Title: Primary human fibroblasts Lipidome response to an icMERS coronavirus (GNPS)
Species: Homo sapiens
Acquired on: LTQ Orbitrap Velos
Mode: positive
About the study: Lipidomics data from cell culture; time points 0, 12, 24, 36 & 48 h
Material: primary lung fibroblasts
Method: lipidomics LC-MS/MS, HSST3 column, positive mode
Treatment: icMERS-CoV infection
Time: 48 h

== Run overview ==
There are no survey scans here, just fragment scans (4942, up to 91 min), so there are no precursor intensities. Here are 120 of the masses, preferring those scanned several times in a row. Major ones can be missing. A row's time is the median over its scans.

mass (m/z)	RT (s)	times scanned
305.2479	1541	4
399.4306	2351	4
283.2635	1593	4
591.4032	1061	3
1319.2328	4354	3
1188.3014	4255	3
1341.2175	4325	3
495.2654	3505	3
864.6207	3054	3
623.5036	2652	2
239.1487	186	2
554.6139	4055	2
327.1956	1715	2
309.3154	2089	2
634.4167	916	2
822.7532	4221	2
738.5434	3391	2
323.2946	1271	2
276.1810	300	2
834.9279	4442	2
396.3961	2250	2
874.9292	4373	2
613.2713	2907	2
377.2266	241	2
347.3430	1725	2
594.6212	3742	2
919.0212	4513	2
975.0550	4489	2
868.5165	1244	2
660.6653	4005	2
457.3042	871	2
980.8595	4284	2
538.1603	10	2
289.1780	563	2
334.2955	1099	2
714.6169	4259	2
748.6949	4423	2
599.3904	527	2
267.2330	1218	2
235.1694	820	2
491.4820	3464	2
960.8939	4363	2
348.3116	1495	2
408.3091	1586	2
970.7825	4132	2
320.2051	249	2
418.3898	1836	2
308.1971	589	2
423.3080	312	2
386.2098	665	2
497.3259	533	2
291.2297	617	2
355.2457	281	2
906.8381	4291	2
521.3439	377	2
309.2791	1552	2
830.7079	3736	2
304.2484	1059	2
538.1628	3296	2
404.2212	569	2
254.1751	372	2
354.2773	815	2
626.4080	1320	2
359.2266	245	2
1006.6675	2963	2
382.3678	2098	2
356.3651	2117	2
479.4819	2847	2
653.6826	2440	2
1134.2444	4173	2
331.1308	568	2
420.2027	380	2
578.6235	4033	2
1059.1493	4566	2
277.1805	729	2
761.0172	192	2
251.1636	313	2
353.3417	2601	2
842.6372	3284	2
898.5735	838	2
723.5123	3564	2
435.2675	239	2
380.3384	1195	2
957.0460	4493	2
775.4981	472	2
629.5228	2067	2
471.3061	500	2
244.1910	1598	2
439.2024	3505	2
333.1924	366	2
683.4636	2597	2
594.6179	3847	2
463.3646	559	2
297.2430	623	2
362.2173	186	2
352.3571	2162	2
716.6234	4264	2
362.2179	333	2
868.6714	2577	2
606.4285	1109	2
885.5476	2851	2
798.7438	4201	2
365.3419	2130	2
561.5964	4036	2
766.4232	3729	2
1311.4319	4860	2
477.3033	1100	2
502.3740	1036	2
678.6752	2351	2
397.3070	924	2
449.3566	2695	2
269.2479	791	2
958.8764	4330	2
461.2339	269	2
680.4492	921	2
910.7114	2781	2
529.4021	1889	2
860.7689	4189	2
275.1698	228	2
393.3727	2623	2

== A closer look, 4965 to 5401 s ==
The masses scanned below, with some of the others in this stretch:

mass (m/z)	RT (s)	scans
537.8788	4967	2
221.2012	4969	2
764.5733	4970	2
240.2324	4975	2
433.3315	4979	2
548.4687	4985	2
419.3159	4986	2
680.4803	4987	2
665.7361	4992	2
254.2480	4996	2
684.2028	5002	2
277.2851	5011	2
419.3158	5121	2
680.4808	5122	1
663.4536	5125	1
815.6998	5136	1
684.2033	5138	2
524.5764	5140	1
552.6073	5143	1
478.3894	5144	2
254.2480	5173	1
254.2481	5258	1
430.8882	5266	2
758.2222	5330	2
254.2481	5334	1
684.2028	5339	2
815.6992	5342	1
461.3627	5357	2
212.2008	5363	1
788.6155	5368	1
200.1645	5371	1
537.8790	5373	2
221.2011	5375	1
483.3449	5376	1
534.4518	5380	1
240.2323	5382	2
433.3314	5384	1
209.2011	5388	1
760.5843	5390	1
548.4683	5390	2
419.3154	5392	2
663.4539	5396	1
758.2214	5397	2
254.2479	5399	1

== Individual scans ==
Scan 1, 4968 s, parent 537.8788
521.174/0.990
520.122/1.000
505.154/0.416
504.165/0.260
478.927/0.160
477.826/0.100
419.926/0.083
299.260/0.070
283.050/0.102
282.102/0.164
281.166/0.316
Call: Reads as inorganic or metal-containing ion. This scan alone may not settle the call. Confidence 0.78.

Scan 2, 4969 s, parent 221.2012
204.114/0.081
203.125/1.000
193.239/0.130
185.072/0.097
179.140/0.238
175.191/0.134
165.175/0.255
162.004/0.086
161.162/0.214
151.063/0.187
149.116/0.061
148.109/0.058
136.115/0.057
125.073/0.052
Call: No annotation.

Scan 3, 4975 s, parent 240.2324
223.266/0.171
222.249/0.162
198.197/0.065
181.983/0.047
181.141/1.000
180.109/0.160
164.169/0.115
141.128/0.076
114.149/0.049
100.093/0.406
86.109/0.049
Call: Ion formula probably C15H30NO+. This scan alone may not settle the call. Some main peaks are unassigned, so the spectrum may be mixed.

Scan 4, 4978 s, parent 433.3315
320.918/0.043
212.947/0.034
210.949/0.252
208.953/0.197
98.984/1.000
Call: Ion formula probably C27H45O4+. This scan alone may not settle the call. Some main peaks are unassigned, so the spectrum may be mixed.

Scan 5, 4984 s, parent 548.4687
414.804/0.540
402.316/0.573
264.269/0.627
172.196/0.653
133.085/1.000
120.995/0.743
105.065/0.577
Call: Ion formula probably C34H62NO4+. This scan alone may not settle the call.

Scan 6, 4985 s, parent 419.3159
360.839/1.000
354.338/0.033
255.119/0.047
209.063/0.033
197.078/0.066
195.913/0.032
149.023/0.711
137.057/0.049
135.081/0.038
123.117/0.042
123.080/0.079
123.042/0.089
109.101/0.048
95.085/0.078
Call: Ion C26H43O4+, likely [M+H]+ of C26H42O4; structure open. Some main peaks are unassigned, so the spectrum may be mixed.

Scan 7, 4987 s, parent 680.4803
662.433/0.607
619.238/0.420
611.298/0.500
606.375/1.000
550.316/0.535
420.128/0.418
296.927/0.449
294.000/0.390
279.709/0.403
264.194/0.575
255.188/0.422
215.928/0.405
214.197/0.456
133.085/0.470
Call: Ion formula probably C42H67NO4P+. Another ion of the same compound would help confirm this.

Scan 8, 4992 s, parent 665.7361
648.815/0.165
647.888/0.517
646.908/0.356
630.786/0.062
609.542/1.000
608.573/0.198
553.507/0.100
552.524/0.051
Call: Reads as inorganic or metal-containing ion. This scan alone may not settle the call. Confidence 0.78.

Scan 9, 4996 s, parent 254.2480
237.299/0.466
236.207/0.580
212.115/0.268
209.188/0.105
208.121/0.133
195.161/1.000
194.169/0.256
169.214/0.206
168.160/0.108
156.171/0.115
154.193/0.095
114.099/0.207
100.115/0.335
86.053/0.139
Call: Ion formula probably C16H32NO+. Some main peaks are unassigned, so the spectrum may be mixed.

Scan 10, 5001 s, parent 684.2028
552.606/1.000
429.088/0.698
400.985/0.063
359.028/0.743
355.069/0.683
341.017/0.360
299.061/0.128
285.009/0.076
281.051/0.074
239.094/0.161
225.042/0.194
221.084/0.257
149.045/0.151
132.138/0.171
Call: Reads as siloxane background ion. Confidence 0.95.

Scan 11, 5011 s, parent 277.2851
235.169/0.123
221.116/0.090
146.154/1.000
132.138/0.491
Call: Fragments with one fitting formula: 146.154 C8H20NO+, 132.138 C7H18NO+.

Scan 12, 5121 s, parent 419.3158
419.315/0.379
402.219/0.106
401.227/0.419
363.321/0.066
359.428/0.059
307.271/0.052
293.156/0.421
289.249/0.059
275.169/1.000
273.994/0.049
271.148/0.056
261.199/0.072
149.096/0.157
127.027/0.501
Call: Ion formula probably C26H43O4+. This scan alone may not settle the call. Some main peaks are unassigned, so the spectrum may be mixed.

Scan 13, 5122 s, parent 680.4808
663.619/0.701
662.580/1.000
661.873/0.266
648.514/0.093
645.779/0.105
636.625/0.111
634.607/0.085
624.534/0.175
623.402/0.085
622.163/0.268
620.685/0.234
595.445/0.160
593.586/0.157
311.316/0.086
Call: Ion formula probably C42H67NO4P+. Another ion of the same compound would help confirm this.

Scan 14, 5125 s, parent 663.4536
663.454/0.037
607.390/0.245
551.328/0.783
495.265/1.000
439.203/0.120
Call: [M+H]+ of C42H63O4P; probably Tris(2,4-di-tert-butylphenyl)phosphate, CC(C)(C)c1ccc(OP(=O)(Oc2ccc(C(C)(C)C)cc2C(C)(C)C)Oc2ccc(C(C)(C)C)cc2C(C)(C)C)c(C(C)(C)C)c1 or a near isomer. Confidence 0.75. Likely class: Organic phosphoric acids and derivatives.
Assigned peaks: 663.454 C42H64O4P+ precursor; 607.390 C38H56O4P+ (loss of C4H8); 551.328 C34H48O4P+ (loss of C8H16); 495.265 C30H40O4P+ (loss of C12H24); 439.203 C26H32O4P+
Chance of each structure for C42H63O4P [M+H]+: Tris(2,4-di-tert-butylphenyl)phosphate, CC(C)(C)c1ccc(OP(=O)(Oc2ccc(C(C)(C)C)cc2C(C)(C)C)Oc2ccc(C(C)(C)C)cc2C(C)(C)C)c(C(C)(C)C)c1, p=49%; tris(3,5-ditert-butylphenyl) phosphate, CC(C)(C)c1cc(OP(=O)(Oc2cc(C(C)(C)C)cc(C(C)(C)C)c2)Oc2cc(C(C)(C)C)cc(C(C)(C)C)c2)cc(C(C)(C)C)c1, p=4%; not listed, p=47%

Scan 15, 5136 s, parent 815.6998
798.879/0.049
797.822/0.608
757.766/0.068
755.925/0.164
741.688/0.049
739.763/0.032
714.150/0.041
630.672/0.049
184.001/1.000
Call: Ion formula probably C47H96N2O6P+. This scan alone may not settle the call. Confidence 0.78.
Assigned peaks: 741.688 C46H94O4P+ (loss of CH2N2O2); 184.001 C3H7NO6P+

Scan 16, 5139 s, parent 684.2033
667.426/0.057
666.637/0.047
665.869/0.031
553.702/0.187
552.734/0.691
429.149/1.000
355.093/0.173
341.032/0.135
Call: Reads as siloxane background ion. This scan alone may not settle the call. Confidence 0.93.

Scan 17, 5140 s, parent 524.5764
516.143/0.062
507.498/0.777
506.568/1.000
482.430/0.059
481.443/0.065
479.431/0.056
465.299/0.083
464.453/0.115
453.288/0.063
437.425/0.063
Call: Ion formula probably C35H74NO+. Confidence 0.89.
Assigned peaks: 506.568 C35H72N+ (loss of H2O)
Chance of each structure for C35H73NO [M+H]+: N-heptadecyl-N-octadecylhydroxylamine, CCCCCCCCCCCCCCCCCCN(O)CCCCCCCCCCCCCCCCC, p=13%; 18-(heptadecylamino)octadecan-7-ol, CCCCCCCCCCCCCCCCCNCCCCCCCCCCCC(O)CCCCCC, p=5%; not listed, p=82%

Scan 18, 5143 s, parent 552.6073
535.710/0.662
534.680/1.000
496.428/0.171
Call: Ion formula probably C37H78NO+.

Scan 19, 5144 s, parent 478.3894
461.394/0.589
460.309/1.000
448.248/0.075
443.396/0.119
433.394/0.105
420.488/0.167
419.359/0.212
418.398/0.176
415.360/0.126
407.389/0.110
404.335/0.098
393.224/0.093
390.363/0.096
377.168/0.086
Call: Ion formula probably C29H52NO4+. Some main peaks are unassigned, so the spectrum may be mixed.

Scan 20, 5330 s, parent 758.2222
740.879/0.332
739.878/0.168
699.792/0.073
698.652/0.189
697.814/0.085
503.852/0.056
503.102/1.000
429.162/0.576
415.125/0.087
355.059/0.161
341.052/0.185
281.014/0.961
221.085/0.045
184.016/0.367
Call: Reads as siloxane background ion. This scan alone may not settle the call. Confidence 0.93.

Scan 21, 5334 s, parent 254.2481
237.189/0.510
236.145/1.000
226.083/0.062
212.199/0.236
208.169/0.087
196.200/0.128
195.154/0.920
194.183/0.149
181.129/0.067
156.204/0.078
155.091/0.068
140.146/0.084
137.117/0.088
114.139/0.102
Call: Ion formula probably C16H32NO+. This scan alone may not settle the call. Some main peaks are unassigned, so the spectrum may be mixed.

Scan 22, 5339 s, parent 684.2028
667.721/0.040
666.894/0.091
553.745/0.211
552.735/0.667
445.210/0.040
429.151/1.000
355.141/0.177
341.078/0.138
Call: Reads as siloxane background ion. This scan alone may not settle the call. Confidence 0.93.

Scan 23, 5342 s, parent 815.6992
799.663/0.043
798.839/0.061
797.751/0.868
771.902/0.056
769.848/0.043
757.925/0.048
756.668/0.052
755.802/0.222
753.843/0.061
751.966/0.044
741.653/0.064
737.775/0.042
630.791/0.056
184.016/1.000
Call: A weak lead: SM 42:1;O2, C47H95N2O6P, [M+H]+.

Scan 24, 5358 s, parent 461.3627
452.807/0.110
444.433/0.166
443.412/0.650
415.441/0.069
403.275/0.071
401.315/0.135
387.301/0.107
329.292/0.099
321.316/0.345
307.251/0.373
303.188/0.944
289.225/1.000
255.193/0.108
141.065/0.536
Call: Ion formula probably C29H49O4+. This scan alone may not settle the call. Some main peaks are unassigned, so the spectrum may be mixed.

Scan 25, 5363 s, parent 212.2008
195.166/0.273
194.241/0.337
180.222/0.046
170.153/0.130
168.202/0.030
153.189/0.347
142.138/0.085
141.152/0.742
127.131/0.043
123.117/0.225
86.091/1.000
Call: Ion C13H26NO+, likely [M+H]+ of C13H25NO; structure open. Some main peaks are unassigned, so the spectrum may be mixed.

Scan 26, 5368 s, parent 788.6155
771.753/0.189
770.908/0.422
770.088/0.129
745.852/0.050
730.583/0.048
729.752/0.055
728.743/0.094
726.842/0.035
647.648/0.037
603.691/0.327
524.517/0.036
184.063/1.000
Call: Ion formula probably C44H87NO8P+. This scan alone may not settle the call.

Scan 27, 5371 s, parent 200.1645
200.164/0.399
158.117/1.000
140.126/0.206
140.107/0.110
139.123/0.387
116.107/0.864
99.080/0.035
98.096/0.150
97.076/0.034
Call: Ion C11H22NO2+, likely [M+H]+ of C11H21NO2; structure open. Confidence 0.74.
Assigned peaks: 200.164 C11H22NO2+ precursor; 158.117 C8H16NO2+ (loss of C3H6); 140.107 C8H14NO+ (loss of C3H8O); 116.107 C6H14NO+ (loss of C5H8O); 98.096 C6H12N+ (loss of C5H10O2)

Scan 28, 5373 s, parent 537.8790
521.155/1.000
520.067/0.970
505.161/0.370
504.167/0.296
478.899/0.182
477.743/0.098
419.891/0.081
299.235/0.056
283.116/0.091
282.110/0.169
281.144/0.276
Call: Reads as inorganic or metal-containing ion. This scan alone may not settle the call. Confidence 0.78.

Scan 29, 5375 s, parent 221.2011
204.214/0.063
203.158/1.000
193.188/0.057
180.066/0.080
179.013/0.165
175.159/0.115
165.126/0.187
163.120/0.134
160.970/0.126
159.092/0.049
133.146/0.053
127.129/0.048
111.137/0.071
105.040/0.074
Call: Mass differences fit C2H6O to 175.159.

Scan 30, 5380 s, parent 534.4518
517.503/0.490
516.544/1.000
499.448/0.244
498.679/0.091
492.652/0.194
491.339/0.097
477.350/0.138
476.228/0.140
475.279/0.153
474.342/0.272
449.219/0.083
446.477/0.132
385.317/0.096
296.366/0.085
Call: Ion formula probably C33H60NO4+. This scan alone may not settle the call.

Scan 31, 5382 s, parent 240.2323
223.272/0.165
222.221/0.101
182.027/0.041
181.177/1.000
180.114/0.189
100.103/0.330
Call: Ion formula probably C15H30NO+. Some main peaks are unassigned, so the spectrum may be mixed.

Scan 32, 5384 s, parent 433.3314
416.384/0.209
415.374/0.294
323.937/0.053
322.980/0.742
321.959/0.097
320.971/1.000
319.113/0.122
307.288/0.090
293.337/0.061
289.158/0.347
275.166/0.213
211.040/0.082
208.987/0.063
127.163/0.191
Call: Ion formula probably C27H45O4+. Some main peaks are unassigned, so the spectrum may be mixed.

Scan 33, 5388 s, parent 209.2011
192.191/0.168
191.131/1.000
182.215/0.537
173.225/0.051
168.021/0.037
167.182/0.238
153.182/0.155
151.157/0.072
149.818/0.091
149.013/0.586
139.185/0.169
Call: Composition C13H25N2+; not identified further. This scan alone may not settle the call. Some main peaks are unassigned, so the spectrum may be mixed.

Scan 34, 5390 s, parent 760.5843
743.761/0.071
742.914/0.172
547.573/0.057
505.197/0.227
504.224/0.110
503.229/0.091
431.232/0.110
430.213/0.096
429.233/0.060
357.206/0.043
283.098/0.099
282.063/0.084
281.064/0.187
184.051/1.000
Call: Ion formula probably C42H83NO8P+. Confidence 0.85.
Assigned peaks: 357.206 C22H29O4+

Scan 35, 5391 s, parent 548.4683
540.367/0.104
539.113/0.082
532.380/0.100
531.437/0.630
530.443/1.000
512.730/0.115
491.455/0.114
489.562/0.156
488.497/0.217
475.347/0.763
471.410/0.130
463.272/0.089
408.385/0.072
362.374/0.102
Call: Ion formula probably C34H62NO4+.

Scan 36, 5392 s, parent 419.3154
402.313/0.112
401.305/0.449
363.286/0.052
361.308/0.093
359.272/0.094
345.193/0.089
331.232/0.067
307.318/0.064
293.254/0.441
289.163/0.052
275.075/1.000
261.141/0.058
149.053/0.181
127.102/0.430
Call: Ion formula probably C26H43O4+. This scan alone may not settle the call. Some main peaks are unassigned, so the spectrum may be mixed.

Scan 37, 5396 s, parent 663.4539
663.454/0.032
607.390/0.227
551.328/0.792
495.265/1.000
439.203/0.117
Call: [M+H]+ of C42H63O4P; probably Tris(2,4-di-tert-butylphenyl)phosphate, CC(C)(C)c1ccc(OP(=O)(Oc2ccc(C(C)(C)C)cc2C(C)(C)C)Oc2ccc(C(C)(C)C)cc2C(C)(C)C)c(C(C)(C)C)c1 or a near isomer. Confidence 0.75. Likely class: Organic phosphoric acids and derivatives.
Assigned peaks: 663.454 C42H64O4P+ precursor; 607.390 C38H56O4P+ (loss of C4H8); 551.328 C34H48O4P+ (loss of C8H16); 495.265 C30H40O4P+ (loss of C12H24); 439.203 C26H32O4P+
Chance of each structure for C42H63O4P [M+H]+: Tris(2,4-di-tert-butylphenyl)phosphate, CC(C)(C)c1ccc(OP(=O)(Oc2ccc(C(C)(C)C)cc2C(C)(C)C)Oc2ccc(C(C)(C)C)cc2C(C)(C)C)c(C(C)(C)C)c1, p=49%; tris(3,5-ditert-butylphenyl) phosphate, CC(C)(C)c1cc(OP(=O)(Oc2cc(C(C)(C)C)cc(C(C)(C)C)c2)Oc2cc(C(C)(C)C)cc(C(C)(C)C)c2)cc(C(C)(C)C)c1, p=4%; not listed, p=47%

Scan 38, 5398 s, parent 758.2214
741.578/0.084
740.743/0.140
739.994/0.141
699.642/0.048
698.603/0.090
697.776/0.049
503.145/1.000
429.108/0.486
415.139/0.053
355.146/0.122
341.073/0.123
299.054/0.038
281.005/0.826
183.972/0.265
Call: Reads as siloxane background ion. This scan alone may not settle the call. Confidence 0.93.

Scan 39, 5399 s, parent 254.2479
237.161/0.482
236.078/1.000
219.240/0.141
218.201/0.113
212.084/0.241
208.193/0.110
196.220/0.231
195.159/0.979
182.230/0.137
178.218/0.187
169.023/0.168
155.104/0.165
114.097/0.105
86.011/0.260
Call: Ion formula probably C16H32NO+. This scan alone may not settle the call. Some main peaks are unassigned, so the spectrum may be mixed.

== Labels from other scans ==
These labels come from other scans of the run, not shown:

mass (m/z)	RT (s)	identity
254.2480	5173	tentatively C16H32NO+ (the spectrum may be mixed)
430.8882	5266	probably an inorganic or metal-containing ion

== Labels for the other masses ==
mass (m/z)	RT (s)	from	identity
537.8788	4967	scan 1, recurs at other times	probably an inorganic or metal-containing ion (perhaps background, or a peak's tail)
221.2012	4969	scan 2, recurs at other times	no label (perhaps background, or a peak's tail)
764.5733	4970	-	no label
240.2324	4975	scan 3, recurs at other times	tentatively C15H30NO+ (the spectrum may be mixed) (perhaps background, or a peak's tail)
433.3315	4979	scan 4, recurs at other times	tentatively C27H45O4+ (the spectrum may be mixed) (perhaps background, or a peak's tail)
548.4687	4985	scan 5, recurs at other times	tentatively C34H62NO4+ (perhaps background, or a peak's tail)
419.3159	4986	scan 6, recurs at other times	probably C26H42O4 [M+H]+ (the spectrum may be mixed) (perhaps background, or a peak's tail)
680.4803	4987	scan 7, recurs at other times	tentatively C42H67NO4P+ (perhaps background, or a peak's tail)
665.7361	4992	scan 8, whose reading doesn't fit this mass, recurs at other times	no label (perhaps background, or a peak's tail)
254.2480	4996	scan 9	tentatively C16H32NO+ (the spectrum may be mixed)
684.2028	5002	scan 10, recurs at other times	probably a siloxane background ion (perhaps background, or a peak's tail)
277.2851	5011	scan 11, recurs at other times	no label (perhaps background, or a peak's tail)
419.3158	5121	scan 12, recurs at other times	tentatively C26H43O4+ (the spectrum may be mixed) (perhaps background, or a peak's tail)
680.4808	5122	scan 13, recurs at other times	tentatively C42H67NO4P+ (perhaps background, or a peak's tail)
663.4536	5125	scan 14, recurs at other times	likely Tris(2,4-di-tert-butylphenyl)phosphate or an isomer, C42H63O4P [M+H]+, usually a lab contaminant (perhaps background, or a peak's tail)
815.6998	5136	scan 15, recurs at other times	tentatively C47H96N2O6P+ (perhaps background, or a peak's tail)
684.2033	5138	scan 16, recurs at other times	probably a siloxane background ion (perhaps background, or a peak's tail)
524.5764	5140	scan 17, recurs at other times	tentatively C35H74NO+ (perhaps background, or a peak's tail)
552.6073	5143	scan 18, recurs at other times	tentatively C37H78NO+ (perhaps background, or a peak's tail)
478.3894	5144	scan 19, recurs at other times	tentatively C29H52NO4+ (the spectrum may be mixed) (perhaps background, or a peak's tail)
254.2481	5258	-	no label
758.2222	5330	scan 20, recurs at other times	probably a siloxane background ion (perhaps background, or a peak's tail)
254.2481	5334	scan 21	tentatively C16H32NO+ (the spectrum may be mixed)
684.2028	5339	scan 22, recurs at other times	probably a siloxane background ion (perhaps background, or a peak's tail)
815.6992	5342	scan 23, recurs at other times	tentatively SM 42:1;O2, C47H95N2O6P [M+H]+ (perhaps background, or a peak's tail)
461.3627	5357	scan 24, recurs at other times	tentatively C29H49O4+ (the spectrum may be mixed) (perhaps background, or a peak's tail)
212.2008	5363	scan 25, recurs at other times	probably C13H25NO [M+H]+ (the spectrum may be mixed) (perhaps background, or a peak's tail)
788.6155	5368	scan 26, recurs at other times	tentatively C44H87NO8P+ (perhaps background, or a peak's tail)
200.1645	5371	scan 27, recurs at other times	probably C11H21NO2 [M+H]+ (perhaps background, or a peak's tail)
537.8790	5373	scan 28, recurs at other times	probably an inorganic or metal-containing ion (perhaps background, or a peak's tail)
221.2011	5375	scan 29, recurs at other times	no label (perhaps background, or a peak's tail)
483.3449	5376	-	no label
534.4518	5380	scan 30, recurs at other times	tentatively C33H60NO4+ (perhaps background, or a peak's tail)
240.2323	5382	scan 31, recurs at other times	tentatively C15H30NO+ (the spectrum may be mixed) (perhaps background, or a peak's tail)
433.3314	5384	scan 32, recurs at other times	tentatively C27H45O4+ (the spectrum may be mixed) (perhaps background, or a peak's tail)
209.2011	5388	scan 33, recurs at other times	probably C13H25N2+ (the spectrum may be mixed) (perhaps background, or a peak's tail)
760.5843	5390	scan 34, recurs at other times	tentatively C42H83NO8P+ (perhaps background, or a peak's tail)
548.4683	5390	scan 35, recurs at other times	tentatively C34H62NO4+ (perhaps background, or a peak's tail)
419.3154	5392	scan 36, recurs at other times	tentatively C26H43O4+ (the spectrum may be mixed) (perhaps background, or a peak's tail)
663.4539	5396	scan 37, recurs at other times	likely Tris(2,4-di-tert-butylphenyl)phosphate or an isomer, C42H63O4P [M+H]+, usually a lab contaminant (perhaps background, or a peak's tail)
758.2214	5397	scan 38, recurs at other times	probably a siloxane background ion (perhaps background, or a peak's tail)
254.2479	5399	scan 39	tentatively C16H32NO+ (the spectrum may be mixed)